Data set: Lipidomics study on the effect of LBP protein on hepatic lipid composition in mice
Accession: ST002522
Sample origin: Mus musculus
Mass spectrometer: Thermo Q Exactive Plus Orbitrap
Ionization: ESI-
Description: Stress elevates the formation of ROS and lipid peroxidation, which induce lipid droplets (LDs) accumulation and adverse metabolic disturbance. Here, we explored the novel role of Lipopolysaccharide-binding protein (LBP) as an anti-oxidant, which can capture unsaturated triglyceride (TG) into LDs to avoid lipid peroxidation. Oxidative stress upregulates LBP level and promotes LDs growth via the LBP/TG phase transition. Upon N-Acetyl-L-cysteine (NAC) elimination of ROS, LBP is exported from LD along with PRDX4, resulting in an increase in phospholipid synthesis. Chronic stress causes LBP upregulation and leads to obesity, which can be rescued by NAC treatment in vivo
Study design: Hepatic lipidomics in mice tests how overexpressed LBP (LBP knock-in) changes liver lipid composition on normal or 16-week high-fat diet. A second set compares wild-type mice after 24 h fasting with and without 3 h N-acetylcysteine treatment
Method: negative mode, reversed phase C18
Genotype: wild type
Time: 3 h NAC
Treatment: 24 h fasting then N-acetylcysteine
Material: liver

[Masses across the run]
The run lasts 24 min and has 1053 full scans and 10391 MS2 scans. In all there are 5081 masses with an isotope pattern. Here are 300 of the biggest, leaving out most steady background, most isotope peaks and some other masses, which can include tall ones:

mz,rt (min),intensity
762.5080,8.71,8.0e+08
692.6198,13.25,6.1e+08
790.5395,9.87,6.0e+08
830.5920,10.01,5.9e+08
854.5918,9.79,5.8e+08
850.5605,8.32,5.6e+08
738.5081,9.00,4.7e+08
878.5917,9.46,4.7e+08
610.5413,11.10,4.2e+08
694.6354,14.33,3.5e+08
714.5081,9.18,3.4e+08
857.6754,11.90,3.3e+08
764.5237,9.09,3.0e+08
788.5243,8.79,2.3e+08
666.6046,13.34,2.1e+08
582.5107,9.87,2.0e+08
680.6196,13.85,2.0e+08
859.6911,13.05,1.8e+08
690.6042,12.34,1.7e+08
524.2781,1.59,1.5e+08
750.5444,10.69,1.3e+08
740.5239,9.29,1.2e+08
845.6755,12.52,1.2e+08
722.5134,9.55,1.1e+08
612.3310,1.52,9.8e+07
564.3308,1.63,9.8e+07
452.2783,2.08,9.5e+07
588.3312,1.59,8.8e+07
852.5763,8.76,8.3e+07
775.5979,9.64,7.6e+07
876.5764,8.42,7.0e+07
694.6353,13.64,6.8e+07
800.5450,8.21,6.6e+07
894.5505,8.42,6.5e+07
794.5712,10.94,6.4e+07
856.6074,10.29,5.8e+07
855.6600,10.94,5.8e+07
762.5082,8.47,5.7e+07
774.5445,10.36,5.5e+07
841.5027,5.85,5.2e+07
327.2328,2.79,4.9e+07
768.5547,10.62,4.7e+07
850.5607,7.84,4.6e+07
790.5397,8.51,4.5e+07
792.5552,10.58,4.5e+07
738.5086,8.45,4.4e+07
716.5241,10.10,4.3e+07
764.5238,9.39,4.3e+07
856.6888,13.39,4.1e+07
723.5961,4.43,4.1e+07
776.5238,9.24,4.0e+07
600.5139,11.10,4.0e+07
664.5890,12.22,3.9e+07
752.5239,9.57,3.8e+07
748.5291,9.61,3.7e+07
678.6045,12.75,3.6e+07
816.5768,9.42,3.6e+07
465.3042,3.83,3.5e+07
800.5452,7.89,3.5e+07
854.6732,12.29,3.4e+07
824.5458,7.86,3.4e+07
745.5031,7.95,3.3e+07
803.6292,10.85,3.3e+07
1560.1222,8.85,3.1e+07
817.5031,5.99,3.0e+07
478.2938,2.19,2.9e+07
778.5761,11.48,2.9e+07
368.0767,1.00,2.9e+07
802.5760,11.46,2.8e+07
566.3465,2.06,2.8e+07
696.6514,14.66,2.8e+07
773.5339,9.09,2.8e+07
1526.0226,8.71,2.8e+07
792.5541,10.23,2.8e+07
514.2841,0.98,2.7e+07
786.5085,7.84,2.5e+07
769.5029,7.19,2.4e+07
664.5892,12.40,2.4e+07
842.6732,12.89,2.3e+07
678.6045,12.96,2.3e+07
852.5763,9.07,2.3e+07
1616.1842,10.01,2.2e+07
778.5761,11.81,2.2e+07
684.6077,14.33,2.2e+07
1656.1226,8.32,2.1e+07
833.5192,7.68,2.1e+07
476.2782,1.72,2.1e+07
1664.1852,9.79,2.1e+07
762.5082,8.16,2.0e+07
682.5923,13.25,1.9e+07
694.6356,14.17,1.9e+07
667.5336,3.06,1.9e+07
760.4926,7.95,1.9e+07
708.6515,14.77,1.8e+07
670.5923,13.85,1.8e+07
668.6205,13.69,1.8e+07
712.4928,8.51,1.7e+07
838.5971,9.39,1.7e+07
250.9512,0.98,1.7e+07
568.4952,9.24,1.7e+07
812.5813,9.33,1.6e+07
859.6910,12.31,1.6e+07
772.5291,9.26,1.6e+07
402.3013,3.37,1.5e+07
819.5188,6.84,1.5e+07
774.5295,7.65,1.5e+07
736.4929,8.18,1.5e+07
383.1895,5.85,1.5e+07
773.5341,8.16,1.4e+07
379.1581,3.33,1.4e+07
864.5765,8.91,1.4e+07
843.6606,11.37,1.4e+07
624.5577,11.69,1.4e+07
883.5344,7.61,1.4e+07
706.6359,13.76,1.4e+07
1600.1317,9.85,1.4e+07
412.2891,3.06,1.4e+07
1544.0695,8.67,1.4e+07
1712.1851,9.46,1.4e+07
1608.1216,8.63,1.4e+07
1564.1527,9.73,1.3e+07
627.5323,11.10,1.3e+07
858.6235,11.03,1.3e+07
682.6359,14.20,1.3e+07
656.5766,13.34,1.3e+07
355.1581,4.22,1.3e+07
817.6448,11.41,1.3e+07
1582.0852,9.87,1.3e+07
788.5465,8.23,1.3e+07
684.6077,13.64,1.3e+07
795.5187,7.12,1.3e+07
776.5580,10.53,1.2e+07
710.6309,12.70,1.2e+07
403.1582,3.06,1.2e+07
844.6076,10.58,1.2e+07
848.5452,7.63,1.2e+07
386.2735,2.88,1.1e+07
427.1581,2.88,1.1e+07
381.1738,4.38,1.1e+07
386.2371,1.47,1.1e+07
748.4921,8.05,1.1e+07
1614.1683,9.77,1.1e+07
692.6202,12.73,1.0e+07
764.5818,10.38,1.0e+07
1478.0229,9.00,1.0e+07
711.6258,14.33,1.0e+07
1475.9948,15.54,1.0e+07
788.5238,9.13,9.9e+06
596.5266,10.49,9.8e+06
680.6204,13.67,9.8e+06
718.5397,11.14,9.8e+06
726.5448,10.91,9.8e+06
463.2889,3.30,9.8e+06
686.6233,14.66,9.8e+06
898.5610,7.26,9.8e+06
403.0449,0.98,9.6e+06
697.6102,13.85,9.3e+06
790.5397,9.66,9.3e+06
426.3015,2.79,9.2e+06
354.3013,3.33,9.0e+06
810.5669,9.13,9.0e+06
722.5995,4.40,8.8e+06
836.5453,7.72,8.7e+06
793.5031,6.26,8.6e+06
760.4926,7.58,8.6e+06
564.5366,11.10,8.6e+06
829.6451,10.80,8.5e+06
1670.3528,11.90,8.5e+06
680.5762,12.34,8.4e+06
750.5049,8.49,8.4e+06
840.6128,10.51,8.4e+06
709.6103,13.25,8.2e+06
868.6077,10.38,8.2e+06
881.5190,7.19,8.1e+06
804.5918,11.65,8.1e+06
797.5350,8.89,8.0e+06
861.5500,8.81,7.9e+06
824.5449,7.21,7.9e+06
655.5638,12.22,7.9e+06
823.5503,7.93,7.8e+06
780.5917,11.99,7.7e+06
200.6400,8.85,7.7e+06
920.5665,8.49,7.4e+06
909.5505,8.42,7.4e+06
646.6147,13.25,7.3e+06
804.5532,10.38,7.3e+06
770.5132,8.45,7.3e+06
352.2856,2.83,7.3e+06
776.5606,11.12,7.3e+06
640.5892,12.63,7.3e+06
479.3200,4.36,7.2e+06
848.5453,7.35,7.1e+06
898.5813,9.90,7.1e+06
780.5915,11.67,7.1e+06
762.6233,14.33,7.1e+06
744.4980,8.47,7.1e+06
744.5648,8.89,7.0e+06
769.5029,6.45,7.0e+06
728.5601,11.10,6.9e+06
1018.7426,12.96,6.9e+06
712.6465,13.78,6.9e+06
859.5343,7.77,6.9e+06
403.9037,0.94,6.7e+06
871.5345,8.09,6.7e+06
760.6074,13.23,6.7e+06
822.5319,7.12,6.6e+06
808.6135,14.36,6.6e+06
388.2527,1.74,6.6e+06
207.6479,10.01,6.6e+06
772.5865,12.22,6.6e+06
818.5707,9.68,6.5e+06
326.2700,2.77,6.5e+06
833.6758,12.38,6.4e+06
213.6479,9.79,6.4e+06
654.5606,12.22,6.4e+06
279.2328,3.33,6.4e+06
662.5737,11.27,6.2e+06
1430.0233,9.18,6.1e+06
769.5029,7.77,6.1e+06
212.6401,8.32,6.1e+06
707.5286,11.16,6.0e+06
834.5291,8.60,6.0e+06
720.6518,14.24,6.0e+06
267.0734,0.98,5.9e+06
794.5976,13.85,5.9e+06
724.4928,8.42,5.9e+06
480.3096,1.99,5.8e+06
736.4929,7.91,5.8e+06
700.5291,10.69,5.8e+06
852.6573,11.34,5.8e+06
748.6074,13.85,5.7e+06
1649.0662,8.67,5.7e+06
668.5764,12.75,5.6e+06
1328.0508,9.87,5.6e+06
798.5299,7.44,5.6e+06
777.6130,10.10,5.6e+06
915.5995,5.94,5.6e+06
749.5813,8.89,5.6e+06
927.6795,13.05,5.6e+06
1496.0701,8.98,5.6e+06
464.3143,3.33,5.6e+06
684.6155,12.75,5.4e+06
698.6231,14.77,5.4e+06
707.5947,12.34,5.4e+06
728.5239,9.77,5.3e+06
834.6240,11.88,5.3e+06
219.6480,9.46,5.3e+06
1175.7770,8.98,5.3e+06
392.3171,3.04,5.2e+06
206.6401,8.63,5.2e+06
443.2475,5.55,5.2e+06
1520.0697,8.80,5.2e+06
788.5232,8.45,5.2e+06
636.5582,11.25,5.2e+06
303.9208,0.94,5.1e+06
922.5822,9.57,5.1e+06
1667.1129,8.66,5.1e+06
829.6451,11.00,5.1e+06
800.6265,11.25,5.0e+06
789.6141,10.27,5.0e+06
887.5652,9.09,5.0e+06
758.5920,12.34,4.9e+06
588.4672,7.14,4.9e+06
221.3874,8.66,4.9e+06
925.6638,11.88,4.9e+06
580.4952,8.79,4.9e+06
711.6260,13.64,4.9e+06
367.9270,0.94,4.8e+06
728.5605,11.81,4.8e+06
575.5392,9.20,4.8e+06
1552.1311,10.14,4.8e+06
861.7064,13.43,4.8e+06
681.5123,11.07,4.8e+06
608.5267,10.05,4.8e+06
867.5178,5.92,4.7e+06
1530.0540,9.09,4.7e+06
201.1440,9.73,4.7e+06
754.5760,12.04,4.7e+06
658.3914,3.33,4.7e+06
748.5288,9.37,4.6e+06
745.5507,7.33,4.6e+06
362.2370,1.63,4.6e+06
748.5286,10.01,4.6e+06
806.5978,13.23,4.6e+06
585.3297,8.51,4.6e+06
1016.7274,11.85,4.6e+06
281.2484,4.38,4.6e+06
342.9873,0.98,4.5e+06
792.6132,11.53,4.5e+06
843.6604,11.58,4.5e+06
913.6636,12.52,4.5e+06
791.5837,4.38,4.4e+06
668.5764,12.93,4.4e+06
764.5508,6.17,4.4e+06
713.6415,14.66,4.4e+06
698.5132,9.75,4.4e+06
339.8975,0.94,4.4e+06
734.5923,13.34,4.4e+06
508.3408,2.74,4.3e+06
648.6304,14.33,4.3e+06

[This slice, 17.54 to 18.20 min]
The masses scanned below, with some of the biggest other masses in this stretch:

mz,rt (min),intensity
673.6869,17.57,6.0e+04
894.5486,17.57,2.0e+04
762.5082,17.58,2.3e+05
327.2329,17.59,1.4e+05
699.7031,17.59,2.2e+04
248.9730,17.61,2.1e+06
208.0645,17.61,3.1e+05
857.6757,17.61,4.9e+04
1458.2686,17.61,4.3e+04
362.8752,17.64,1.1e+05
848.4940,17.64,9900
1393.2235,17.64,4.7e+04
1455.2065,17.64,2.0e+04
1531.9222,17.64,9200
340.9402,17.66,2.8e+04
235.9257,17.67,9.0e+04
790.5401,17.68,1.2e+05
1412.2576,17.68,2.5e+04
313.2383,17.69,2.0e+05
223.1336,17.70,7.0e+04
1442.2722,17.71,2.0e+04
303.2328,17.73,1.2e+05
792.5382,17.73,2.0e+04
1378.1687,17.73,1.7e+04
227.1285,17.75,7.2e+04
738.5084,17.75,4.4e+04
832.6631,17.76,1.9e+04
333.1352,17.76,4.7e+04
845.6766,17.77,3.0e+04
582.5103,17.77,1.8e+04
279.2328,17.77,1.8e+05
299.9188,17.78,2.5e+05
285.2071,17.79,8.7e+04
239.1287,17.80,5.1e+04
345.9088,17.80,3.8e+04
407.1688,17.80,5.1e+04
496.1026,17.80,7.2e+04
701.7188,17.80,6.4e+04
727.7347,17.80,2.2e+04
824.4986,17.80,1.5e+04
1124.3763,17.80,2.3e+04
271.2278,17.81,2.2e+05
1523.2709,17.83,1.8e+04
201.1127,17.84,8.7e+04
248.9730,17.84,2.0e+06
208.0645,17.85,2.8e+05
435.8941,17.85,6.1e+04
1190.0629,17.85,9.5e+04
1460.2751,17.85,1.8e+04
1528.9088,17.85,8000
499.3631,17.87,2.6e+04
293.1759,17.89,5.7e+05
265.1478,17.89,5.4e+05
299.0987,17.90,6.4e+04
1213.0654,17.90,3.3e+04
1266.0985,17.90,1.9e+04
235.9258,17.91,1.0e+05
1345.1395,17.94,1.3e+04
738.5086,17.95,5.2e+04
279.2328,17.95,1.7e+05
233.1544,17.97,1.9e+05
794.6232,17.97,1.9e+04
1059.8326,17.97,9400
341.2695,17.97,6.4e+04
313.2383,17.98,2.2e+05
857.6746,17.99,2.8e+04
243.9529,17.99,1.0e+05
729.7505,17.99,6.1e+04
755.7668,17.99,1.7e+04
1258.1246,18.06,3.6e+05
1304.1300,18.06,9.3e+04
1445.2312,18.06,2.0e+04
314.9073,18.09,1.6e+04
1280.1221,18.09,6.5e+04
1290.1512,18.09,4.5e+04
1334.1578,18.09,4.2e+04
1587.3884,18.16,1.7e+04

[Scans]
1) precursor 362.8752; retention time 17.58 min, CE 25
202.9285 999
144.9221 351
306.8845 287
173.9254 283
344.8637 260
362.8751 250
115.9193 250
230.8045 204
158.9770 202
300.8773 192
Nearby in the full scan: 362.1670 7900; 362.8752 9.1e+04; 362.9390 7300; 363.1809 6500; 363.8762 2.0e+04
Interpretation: Likely inorganic or metal-containing ion. (p = 0.80)

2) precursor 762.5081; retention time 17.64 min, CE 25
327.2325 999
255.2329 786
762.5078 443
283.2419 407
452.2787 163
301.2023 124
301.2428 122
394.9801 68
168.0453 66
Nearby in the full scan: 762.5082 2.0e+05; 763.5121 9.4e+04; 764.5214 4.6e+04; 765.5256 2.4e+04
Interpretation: Ion C43H73NO8P-, likely [M-H]- of C43H74NO8P; structure open. (p = 1.00). Likely class: Glycerophospholipids.
Annotated peaks: m/z 168.0453 C11H6NO-; m/z 255.2329 C16H31O2-; m/z 283.2419 C21H31-; m/z 301.2023 C16H29O5-; m/z 327.2325 C22H31O2-; m/z 452.2787 C21H43NO7P-; m/z 762.5078 C43H73NO8P- precursor

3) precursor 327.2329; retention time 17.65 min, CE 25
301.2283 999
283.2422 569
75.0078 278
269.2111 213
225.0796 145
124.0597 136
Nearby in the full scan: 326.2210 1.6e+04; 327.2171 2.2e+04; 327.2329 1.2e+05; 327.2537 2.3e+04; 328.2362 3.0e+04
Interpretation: Best ion formula, uncertain: C22H31O2-. May be an in-source fragment. Some main peaks are unassigned, so the spectrum may be mixed.

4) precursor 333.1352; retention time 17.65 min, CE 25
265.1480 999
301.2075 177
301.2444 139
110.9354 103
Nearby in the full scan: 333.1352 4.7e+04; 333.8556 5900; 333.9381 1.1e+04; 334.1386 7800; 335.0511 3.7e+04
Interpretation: Likely Dodecyl sulfate, CCCCCCCCCCCCOS(=O)(=O)O or a close isomer (C12H26O4S, [M-H+HCOONa]-). Another ion of the same compound would help confirm this. (p = 0.77).
Annotated peaks: m/z 265.1480 C12H25O4S- loss of CHNaO2

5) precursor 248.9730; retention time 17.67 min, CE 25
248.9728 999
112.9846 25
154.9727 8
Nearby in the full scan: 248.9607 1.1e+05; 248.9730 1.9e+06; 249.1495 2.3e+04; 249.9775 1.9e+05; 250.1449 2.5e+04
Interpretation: Likely inorganic or metal-containing ion. A better scan would help confirm this. (p = 0.78)

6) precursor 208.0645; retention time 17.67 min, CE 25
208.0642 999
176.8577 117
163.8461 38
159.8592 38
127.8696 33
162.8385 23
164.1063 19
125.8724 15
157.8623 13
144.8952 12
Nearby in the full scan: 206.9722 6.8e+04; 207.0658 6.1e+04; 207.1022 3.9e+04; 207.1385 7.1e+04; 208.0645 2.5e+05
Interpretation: Likely inorganic or metal-containing ion. (p = 0.80)

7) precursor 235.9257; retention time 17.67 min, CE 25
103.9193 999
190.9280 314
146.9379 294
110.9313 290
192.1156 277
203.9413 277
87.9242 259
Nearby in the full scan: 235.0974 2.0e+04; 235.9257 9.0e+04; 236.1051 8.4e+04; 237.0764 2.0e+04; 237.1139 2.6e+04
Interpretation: Likely inorganic or metal-containing ion. (p = 0.80) The spectrum may be mixed.

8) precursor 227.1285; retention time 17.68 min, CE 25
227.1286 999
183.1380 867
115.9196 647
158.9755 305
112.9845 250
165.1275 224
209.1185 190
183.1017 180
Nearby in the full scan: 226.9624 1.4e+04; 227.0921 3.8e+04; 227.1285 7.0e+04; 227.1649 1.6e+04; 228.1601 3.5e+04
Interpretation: A weak lead: FA 12:2;O2, C12H20O4, [M-H]-. (p = 0.54) The spectrum may be mixed.
Annotated peaks: m/z 165.1275 C11H17O- loss of CH2O3; m/z 183.1017 C10H15O3- loss of C2H4O; m/z 183.1380 C11H19O2- loss of CO2; m/z 209.1185 C12H17O3- loss of H2O; m/z 227.1286 C12H19O4- precursor

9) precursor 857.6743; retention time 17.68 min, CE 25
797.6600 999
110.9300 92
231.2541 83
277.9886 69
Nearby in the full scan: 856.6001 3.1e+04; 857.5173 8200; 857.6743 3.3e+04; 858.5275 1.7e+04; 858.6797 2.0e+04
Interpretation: Composition C48H94N2O8P-; not identified further. A better scan would help confirm this.

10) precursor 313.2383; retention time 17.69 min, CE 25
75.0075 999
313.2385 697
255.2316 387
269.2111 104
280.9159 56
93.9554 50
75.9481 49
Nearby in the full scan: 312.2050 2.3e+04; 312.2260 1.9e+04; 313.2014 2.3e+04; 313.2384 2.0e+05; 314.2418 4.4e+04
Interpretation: Ion C18H33O4-, likely [M-H]- of C18H34O4; structure open.

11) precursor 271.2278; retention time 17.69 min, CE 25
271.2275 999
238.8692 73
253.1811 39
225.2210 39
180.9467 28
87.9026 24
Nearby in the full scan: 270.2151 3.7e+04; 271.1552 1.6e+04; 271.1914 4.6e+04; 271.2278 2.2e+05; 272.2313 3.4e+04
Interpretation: Composition C16H31O3-; not identified further.

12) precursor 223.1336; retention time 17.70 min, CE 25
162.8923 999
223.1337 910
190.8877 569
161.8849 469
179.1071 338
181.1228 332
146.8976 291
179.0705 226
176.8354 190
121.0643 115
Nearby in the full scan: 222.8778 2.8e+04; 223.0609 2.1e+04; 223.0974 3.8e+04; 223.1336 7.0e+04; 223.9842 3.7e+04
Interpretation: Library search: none. No formula scored well. Neutral losses: C2H2O to 181.1228. The spectrum may be mixed.

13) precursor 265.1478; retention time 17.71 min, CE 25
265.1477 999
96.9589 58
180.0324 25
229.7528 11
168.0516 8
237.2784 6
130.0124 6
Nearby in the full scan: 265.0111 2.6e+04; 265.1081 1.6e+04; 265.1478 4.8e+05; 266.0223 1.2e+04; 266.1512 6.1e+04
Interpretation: Best ion formula, uncertain: C12H25O4S-.

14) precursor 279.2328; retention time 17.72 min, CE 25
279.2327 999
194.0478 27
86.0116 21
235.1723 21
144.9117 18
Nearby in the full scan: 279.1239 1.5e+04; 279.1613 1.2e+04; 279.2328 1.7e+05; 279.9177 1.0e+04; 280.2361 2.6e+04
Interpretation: Best ion formula, uncertain: C18H31O2-. May be an in-source fragment.

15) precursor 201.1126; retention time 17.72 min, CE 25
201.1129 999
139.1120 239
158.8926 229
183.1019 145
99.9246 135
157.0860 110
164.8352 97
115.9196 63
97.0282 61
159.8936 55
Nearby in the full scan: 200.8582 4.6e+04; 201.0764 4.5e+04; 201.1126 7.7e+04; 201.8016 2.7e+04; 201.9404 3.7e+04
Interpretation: Ion C10H17O4-, likely [M-H]- of C10H18O4; structure open. The spectrum may be mixed.

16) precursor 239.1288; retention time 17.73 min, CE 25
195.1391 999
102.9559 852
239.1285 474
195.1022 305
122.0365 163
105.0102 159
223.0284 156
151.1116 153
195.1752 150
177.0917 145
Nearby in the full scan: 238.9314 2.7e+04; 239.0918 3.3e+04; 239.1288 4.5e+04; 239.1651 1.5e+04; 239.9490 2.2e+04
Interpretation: Best ion formula, uncertain: C13H19O4-. Another ion of the same compound would help confirm this. (p = 0.73) The spectrum may be mixed.
Annotated peaks: m/z 122.0365 C7H6O2-•; m/z 177.0917 C11H13O2- loss of C2H6O2; m/z 195.1022 C11H15O3- loss of C2H4O; m/z 195.1391 C12H19O2- loss of CO2; m/z 239.1285 C13H19O4- precursor

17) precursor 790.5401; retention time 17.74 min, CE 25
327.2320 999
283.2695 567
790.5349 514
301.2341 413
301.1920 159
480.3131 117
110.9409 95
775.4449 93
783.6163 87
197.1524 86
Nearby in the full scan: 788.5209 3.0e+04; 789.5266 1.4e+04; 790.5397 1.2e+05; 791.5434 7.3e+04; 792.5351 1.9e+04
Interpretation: Composition C45H77NO8P-; not identified further. A better scan would help confirm this.

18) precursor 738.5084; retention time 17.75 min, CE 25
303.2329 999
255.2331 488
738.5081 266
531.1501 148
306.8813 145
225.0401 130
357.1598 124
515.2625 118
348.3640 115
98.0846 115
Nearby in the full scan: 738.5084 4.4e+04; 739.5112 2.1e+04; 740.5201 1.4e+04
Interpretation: A weak lead: PE 36:4, C41H74NO8P, [M-H]-. (p = 0.53).
Annotated peaks: m/z 255.2331 C16H31O2-; m/z 303.2329 C20H31O2-; m/z 348.3640 C24H46N-; m/z 738.5081 C41H73NO8P- precursor

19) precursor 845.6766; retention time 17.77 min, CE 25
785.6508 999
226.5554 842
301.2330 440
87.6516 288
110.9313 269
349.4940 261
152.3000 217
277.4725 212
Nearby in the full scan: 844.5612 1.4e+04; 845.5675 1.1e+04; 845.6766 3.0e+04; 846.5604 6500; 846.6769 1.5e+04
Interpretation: Composition C47H94N2O8P-; not identified further. Some main peaks are unassigned, so the spectrum may be mixed.

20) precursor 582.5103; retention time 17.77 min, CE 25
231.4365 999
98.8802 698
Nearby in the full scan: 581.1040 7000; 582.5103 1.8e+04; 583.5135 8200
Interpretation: Best ion formula, uncertain: C35H68NO5-. A better scan would help confirm this. Some main peaks are unassigned, so the spectrum may be mixed.

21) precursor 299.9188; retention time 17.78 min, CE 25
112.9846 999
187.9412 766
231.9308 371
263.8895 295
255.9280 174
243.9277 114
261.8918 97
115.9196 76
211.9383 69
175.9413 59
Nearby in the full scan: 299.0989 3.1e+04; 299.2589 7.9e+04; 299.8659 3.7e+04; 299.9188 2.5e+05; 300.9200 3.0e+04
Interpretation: Likely inorganic or metal-containing ion. (p = 0.80)

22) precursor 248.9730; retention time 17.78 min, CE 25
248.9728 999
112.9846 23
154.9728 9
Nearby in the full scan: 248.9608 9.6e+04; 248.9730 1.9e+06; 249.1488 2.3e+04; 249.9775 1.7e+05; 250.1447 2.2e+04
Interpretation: Likely inorganic or metal-containing ion. A better scan would help confirm this. (p = 0.78)

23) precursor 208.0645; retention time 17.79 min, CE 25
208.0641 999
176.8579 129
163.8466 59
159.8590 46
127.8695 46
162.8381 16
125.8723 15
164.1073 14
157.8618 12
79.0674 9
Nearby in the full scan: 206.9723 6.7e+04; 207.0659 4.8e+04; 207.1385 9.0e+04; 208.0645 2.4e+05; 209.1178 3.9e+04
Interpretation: Likely inorganic or metal-containing ion. (p = 0.80)

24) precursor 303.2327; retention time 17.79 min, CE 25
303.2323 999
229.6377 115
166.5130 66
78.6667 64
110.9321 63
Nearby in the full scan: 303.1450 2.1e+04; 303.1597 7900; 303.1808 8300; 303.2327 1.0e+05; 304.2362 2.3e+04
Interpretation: Composition C20H31O2-; not identified further. A better scan would help confirm this.

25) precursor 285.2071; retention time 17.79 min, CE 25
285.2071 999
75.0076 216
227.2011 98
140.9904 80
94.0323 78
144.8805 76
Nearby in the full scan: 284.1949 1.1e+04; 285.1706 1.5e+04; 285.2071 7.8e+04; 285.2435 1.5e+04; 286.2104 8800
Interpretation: Best ion formula, uncertain: C16H29O4-.

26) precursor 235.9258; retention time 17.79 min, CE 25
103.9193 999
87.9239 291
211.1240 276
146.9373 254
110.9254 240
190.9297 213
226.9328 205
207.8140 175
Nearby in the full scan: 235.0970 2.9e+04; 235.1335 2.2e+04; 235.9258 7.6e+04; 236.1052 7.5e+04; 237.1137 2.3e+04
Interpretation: Likely inorganic or metal-containing ion. (p = 0.80) The spectrum may be mixed.

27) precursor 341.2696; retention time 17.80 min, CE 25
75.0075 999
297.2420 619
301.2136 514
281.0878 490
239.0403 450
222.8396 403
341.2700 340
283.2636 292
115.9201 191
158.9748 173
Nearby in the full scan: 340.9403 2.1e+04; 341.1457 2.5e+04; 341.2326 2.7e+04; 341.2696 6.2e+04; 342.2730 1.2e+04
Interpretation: Best ion formula, uncertain: C20H37O4-. Another ion of the same compound would help confirm this. Some main peaks are unassigned, so the spectrum may be mixed. The spectrum may be mixed.

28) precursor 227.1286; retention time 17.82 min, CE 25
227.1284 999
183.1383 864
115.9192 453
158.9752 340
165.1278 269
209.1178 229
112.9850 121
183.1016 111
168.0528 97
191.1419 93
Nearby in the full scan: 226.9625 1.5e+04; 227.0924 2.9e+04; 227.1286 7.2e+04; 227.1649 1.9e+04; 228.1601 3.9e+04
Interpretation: A weak lead: FA 12:2;O2, C12H20O4, [M-H]-. (p = 0.53) The spectrum may be mixed.
Annotated peaks: m/z 165.1278 C11H17O- loss of CH2O3; m/z 183.1016 C10H15O3- loss of C2H4O; m/z 183.1383 C11H19O2- loss of CO2; m/z 209.1178 C12H17O3- loss of H2O; m/z 227.1284 C12H19O4- precursor

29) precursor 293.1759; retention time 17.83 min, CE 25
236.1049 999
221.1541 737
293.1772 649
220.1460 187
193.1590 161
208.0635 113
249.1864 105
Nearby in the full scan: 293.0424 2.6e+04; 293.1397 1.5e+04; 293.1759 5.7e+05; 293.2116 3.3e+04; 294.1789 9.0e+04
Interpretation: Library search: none. Tentative formulas, best first: C17H25O4-, score 0.93. The first would be C17H26O4 as [M-H]-. Assuming C17H25O4-: assigned product ions: 249.1864 C16H25O2-, 221.1541 C14H21O2-, 193.1590 C13H21O-. Neutral losses: CO2 to 249.1864.

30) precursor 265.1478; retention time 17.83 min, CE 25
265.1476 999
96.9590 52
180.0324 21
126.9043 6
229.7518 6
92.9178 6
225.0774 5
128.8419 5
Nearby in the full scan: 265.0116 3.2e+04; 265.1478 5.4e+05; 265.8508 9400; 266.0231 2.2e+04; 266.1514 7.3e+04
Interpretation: Likely Dodecyl sulfate, CCCCCCCCCCCCOS(=O)(=O)O or a close isomer (C12H26O4S, [M-H]-). A better scan would help confirm this. (p = 0.79).
Annotated peaks: m/z 96.9590 HO4S-; m/z 265.1476 C12H25O4S- precursor

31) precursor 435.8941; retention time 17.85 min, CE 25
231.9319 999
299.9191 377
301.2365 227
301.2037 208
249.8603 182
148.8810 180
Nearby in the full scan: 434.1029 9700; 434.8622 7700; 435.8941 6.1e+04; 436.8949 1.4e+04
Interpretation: Likely inorganic or metal-containing ion. (p = 0.65)

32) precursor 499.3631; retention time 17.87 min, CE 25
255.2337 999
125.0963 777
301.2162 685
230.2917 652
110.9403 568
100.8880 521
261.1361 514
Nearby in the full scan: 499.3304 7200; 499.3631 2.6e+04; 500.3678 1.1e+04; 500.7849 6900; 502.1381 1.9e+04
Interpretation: Composition C28H51O7-; not identified further. A better scan would help confirm this. Some main peaks are unassigned, so the spectrum may be mixed.

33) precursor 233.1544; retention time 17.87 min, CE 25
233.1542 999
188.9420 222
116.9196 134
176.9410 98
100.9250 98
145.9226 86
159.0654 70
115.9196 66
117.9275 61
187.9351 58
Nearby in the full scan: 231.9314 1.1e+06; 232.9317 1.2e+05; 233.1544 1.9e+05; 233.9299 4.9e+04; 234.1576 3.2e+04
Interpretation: Likely inorganic or metal-containing ion. (p = 0.80)

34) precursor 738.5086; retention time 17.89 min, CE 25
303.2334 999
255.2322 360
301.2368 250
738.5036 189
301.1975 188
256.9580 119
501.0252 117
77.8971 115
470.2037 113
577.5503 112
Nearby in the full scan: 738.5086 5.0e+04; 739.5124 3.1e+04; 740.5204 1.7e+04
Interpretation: Ion C41H73NO8P-, likely [M-H]- of C41H74NO8P; structure open. (p = 0.84). Likely class: Glycerophospholipids. A better scan would help confirm this.
Annotated peaks: m/z 255.2322 C16H31O2-; m/z 303.2334 C20H31O2-; m/z 738.5036 C41H73NO8P- precursor

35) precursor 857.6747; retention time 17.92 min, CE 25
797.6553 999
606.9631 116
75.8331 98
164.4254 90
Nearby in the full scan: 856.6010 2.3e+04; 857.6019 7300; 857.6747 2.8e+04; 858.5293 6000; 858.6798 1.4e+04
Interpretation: Lipid SM 42:2;O2 (C47H93N2O6P, [M+HCOO]-); chains and positions are not fixed. A better scan would help confirm this. (p = 0.93).
Annotated peaks: m/z 797.6553 C46H90N2O6P- loss of C2H4O2

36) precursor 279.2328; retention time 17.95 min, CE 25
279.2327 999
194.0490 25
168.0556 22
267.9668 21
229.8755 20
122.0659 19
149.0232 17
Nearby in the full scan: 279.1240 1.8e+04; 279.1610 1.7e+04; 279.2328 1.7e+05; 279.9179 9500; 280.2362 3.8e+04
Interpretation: Composition C18H31O2-; not identified further. May be an in-source fragment.

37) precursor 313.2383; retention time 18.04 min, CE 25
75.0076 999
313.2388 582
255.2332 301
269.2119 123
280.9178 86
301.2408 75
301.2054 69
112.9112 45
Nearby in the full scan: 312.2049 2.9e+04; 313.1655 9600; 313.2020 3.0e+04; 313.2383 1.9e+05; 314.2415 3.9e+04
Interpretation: Ion C18H33O4-, likely [M-H]- of C18H34O4; structure open.

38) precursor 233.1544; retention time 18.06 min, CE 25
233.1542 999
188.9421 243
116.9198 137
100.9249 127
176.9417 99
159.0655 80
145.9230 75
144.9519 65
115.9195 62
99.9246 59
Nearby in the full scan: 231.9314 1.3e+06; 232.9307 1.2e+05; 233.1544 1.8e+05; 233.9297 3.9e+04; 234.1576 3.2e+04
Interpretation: Likely inorganic or metal-containing ion. (p = 0.80)

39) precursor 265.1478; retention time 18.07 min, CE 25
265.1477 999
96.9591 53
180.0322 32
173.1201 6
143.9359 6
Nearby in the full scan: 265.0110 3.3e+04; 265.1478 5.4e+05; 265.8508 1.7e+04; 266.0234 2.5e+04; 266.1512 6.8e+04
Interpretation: Best ion formula, uncertain: C12H25O4S-. (p = 0.52).
Annotated peaks: m/z 96.9591 HO4S-; m/z 265.1477 C12H25O4S- precursor

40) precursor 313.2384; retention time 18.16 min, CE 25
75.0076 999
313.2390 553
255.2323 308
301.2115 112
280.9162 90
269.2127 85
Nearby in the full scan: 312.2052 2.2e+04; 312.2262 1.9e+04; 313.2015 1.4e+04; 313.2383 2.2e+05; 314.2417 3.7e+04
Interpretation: Ion C18H33O4-, likely [M-H]- of C18H34O4; structure open.

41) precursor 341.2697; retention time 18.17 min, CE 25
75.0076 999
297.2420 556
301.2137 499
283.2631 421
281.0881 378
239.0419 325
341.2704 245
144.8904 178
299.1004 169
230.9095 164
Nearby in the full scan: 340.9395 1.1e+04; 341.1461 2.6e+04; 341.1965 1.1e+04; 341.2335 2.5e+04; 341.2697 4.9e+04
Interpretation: Best ion formula, uncertain: C20H37O4-. Another ion of the same compound would help confirm this. The spectrum may be mixed.

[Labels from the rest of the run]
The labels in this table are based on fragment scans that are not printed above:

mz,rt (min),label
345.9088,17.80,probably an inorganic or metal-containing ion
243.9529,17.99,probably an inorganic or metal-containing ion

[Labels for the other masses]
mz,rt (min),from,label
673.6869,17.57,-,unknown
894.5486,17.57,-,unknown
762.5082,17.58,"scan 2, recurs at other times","probably C43H74NO8P [M-H]- (perhaps background, or a peak's tail)"
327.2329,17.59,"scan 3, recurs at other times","tentatively C22H31O2- (the spectrum may be mixed) (perhaps background, or a peak's tail)"
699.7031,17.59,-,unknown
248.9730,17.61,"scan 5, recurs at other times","probably an inorganic or metal-containing ion (perhaps background, or a peak's tail)"
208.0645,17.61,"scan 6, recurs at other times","probably an inorganic or metal-containing ion (perhaps background, or a peak's tail)"
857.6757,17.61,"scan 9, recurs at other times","probably C48H94N2O8P- (perhaps background, or a peak's tail)"
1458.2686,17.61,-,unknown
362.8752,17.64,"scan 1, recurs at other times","probably an inorganic or metal-containing ion (perhaps background, or a peak's tail)"
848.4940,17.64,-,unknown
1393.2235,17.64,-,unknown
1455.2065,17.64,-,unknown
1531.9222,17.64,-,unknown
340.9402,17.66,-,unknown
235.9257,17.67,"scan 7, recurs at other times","probably an inorganic or metal-containing ion (perhaps background, or a peak's tail)"
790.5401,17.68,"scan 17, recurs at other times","probably C45H77NO8P- (perhaps background, or a peak's tail)"
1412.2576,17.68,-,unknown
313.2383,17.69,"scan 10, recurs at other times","probably C18H34O4 [M-H]- (perhaps background, or a peak's tail)"
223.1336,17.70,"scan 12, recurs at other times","unknown (perhaps background, or a peak's tail)"
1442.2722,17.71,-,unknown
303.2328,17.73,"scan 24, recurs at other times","probably C20H31O2- (perhaps background, or a peak's tail)"
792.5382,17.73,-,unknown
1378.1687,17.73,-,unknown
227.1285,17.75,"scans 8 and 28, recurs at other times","tentatively FA 12:2;O2, C12H20O4 [M-H]- (the spectrum may be mixed) (perhaps background, or a peak's tail)"
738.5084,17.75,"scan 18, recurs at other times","tentatively PE 36:4, C41H74NO8P [M-H]- (perhaps background, or a peak's tail)"
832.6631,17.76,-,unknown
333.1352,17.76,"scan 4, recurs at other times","likely Dodecyl sulfate or an isomer, C12H26O4S [M-H+HCOONa]-, usually a lab contaminant (perhaps background, or a peak's tail)"
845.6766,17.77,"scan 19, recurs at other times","probably C47H94N2O8P- (the spectrum may be mixed) (perhaps background, or a peak's tail)"
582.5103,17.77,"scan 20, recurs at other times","tentatively C35H68NO5- (the spectrum may be mixed) (perhaps background, or a peak's tail)"
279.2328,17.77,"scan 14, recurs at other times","tentatively C18H31O2- (perhaps background, or a peak's tail)"
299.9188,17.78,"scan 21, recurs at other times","probably an inorganic or metal-containing ion (perhaps background, or a peak's tail)"
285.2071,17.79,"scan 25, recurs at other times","tentatively C16H29O4- (perhaps background, or a peak's tail)"
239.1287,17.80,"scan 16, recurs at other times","tentatively C13H19O4- (the spectrum may be mixed) (perhaps background, or a peak's tail)"
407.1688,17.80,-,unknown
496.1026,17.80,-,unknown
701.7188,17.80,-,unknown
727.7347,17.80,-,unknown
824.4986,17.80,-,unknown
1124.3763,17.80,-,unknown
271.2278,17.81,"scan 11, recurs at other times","probably C16H31O3- (perhaps background, or a peak's tail)"
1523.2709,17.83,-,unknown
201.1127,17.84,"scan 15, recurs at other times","probably C10H18O4 [M-H]- (the spectrum may be mixed) (perhaps background, or a peak's tail)"
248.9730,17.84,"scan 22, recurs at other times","probably an inorganic or metal-containing ion (perhaps background, or a peak's tail)"
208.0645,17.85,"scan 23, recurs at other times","probably an inorganic or metal-containing ion (perhaps background, or a peak's tail)"
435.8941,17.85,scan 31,probably an inorganic or metal-containing ion
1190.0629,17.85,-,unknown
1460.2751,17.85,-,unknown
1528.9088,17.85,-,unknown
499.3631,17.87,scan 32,probably C28H51O7- (the spectrum may be mixed)
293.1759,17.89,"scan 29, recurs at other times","unknown (perhaps background, or a peak's tail)"
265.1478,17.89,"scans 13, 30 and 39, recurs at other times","likely Dodecyl sulfate or an isomer, C12H26O4S [M-H]-, usually a lab contaminant (perhaps background, or a peak's tail)"
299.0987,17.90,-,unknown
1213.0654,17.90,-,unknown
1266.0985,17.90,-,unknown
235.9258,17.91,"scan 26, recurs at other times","probably an inorganic or metal-containing ion (perhaps background, or a peak's tail)"
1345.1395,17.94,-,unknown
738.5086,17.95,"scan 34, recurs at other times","probably C41H74NO8P [M-H]- (perhaps background, or a peak's tail)"
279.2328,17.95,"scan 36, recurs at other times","probably C18H31O2- (perhaps background, or a peak's tail)"
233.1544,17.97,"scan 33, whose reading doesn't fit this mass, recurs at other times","unknown (perhaps background, or a peak's tail)"
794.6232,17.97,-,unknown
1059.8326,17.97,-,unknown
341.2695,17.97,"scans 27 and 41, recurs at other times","tentatively C20H37O4- (the spectrum may be mixed) (perhaps background, or a peak's tail)"
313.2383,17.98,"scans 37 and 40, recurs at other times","probably C18H34O4 [M-H]- (perhaps background, or a peak's tail)"
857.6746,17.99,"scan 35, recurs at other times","likely SM 42:2;O2, C47H93N2O6P [M+HCOO]- (perhaps background, or a peak's tail)"
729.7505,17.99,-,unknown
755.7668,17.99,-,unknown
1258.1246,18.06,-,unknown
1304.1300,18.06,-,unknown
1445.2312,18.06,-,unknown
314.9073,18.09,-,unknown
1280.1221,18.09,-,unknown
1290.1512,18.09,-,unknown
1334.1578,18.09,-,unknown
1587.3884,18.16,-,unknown